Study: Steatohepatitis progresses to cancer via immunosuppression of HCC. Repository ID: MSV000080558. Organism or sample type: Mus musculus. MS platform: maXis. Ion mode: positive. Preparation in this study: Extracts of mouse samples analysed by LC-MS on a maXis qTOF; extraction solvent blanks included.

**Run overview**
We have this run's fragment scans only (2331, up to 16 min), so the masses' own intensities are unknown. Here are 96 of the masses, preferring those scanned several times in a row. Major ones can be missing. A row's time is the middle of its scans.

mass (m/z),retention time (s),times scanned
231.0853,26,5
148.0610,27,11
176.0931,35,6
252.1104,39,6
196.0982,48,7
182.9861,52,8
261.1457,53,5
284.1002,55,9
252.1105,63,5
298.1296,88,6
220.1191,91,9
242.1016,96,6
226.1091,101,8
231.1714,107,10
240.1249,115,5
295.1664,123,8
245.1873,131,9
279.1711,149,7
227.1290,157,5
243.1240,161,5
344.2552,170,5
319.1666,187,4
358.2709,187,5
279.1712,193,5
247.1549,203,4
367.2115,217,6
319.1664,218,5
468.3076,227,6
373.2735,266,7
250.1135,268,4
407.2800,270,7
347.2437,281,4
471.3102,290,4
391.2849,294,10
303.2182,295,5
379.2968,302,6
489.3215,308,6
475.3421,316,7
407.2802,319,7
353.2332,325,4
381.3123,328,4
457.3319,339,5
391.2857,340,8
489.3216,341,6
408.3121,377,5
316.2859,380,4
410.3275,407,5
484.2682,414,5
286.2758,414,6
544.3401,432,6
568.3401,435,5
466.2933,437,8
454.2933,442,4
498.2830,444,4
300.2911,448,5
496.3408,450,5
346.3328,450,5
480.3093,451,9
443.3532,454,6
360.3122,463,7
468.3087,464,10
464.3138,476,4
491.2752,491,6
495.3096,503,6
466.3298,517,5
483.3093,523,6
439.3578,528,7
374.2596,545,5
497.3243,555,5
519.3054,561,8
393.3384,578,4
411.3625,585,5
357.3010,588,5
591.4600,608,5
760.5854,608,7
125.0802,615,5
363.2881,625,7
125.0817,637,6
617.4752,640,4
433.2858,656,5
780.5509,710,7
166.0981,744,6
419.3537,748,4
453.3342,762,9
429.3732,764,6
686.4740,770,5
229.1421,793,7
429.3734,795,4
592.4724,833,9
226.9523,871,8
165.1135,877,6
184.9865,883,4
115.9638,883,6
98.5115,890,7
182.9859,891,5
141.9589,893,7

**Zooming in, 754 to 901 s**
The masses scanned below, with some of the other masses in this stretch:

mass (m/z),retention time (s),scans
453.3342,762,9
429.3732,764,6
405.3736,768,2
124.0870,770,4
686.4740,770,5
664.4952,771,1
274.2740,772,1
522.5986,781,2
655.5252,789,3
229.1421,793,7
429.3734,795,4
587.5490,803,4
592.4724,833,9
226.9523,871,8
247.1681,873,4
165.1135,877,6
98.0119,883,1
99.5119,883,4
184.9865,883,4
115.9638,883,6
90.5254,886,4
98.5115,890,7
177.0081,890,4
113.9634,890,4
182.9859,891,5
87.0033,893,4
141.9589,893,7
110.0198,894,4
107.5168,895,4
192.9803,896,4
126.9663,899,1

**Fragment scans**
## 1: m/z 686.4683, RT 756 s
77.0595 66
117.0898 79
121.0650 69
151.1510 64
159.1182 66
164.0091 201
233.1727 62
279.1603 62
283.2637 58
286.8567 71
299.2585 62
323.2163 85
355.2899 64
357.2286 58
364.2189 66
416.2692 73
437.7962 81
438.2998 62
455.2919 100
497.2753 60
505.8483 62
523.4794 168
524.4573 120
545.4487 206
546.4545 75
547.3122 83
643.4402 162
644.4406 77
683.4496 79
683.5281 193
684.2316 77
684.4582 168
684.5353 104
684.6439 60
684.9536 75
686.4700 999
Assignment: Probably PE 30:0, C35H70NO8P, as [M+Na]+. This ion alone may not settle the call. (p = 0.72).
Peak assignments: 77.0595 C3H9O2+ | 117.0898 C6H13O2+ | 121.0650 C8H9O+ | 159.1182 C12H15+ | 164.0091 C2H8NNaO4P+ | 233.1727 C12H25O4+ | 283.2637 C18H35O2+ | 299.2585 C18H35O3+ | 438.2998 C21H45NO6P+ | 455.2919 C23H45NaO5P+ | 686.4700 precursor

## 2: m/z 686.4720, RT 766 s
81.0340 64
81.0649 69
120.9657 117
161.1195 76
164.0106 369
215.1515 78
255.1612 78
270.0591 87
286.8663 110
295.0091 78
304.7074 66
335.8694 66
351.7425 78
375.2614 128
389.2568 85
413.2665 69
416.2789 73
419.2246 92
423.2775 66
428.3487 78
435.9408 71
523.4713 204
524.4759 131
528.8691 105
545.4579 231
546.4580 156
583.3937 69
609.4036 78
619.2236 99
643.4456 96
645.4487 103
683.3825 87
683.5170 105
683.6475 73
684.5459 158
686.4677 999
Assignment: Probably PE 30:0, C35H70NO8P, as [M+Na]+. This ion alone may not settle the call. (p = 0.75).
Peak assignments: 81.0340 C5H5O+ | 255.1612 C14H23O4+ | 375.2614 C18H41NaO4P+ | 413.2665 C19H42O7P+ | 416.2789 C18H43NO7P+ | 419.2246 C20H36O7P+ | 545.4579 C33H62NaO4+ | 546.4580 C34H60NO4+ | 686.4677 precursor

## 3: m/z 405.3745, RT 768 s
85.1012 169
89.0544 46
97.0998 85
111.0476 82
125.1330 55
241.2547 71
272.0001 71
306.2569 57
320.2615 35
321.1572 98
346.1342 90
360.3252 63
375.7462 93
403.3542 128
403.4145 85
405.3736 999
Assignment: By mass alone: 125.1330 C9H17+, 97.0998 C7H13+, 85.1012 C6H13+.

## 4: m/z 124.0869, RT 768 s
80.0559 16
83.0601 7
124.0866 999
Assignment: Tentative composition C6H10N3+. This scan alone may not settle the call.

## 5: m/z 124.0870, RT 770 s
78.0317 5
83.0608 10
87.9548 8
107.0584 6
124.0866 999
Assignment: The ion is C6H10N3+.

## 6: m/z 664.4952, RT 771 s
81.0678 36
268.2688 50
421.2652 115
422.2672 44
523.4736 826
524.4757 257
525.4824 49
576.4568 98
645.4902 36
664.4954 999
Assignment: This mass peaks at the same time as that of scan 1, and together they fit one molecule, C35H70NO8P, as [M+Na]+ there and [M+H]+ here. Fragments are those of a phosphatidylethanolamine. Mass fits PE 30:0, C35H70NO8P, as [M+H]+.
Peak assignments: 523.4736 C33H63O4+ | 664.4954 precursor

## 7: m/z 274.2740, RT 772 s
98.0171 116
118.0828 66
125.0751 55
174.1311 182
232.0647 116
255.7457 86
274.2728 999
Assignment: Tentative composition C16H36NO2+. This scan alone may not settle the call.

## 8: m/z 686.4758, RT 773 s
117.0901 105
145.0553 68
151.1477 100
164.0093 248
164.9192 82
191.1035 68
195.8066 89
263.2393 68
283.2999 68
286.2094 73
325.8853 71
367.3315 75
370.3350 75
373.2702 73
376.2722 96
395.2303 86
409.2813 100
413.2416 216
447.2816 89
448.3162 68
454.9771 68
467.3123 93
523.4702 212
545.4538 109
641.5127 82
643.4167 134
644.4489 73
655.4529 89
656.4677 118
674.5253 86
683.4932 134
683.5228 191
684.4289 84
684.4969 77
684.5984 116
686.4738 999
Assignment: Lipid PE 30:0 (C35H70NO8P, [M+Na]+); chains and positions are not fixed. This ion alone may not settle the call. (p = 0.91).
Peak assignments: 117.0901 C6H13O2+ | 191.1035 C10H16NaO2+ | 263.2393 C18H31O+ | 283.2999 C19H39O+ | 370.3350 C22H44NO3+ | 395.2303 C20H37NaO4P+ | 413.2416 C20H39NaO5P+ | 467.3123 C23H48O7P+ | 545.4538 C33H62NaO4+ | 656.4677 C34H68NNaO7P+ (loss of CH2O) | 686.4738 precursor

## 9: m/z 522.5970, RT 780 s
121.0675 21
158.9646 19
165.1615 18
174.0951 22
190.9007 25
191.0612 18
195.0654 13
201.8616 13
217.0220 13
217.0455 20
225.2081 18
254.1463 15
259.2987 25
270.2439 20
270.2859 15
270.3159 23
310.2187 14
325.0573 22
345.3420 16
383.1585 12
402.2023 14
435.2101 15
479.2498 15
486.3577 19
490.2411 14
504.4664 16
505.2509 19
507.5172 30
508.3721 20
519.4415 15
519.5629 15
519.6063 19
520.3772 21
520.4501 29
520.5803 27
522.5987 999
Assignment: Tentative composition C36H76N+. This scan alone may not settle the call.

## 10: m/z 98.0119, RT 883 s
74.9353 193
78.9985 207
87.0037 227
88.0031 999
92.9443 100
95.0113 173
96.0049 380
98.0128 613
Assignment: Tentative composition C2H3F2O2+. The selected precursor is its M+1 isotope peak.

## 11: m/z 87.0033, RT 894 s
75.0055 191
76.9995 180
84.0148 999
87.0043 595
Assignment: Likely inorganic or metal-containing ion. This scan alone may not settle the call. (p = 0.72)

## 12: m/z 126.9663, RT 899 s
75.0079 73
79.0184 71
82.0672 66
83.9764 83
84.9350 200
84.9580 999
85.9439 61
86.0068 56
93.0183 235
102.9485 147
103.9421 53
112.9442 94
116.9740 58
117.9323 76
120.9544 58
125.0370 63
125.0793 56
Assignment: Not annotated.

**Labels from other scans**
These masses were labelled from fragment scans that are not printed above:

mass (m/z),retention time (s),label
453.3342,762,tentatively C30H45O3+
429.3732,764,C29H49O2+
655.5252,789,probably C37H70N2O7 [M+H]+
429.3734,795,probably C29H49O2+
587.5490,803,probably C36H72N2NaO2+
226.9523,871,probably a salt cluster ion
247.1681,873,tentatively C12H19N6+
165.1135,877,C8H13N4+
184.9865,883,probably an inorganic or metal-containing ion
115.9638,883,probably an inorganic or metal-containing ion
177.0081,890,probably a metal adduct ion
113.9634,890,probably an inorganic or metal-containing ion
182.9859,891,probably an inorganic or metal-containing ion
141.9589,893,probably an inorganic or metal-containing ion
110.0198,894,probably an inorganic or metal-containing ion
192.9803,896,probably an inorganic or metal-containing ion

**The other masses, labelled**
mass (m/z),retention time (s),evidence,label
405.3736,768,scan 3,not assigned
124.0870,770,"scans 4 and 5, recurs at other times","tentatively C6H10N3+ (perhaps background, or a peak's tail)"
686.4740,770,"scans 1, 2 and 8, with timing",probably [M+Na]+ of the molecule that gives 664.4952 (PE 30:0)
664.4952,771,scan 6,"PE 30:0, C35H70NO8P [M+H]+"
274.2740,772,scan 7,tentatively C16H36NO2+
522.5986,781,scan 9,tentatively C36H76N+
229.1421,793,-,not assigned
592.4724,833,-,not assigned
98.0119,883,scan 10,perhaps an isotope peak of C2H3F2O2+
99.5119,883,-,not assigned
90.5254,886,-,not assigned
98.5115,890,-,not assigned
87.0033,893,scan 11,probably an inorganic or metal-containing ion
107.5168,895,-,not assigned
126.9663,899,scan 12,not assigned

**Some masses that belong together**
- At 771 s, 2 masses probably come from one molecule, PE 30:0 (C35H70NO8P): 664.4952 [M+H]+ and 686.4740 [M+Na]+.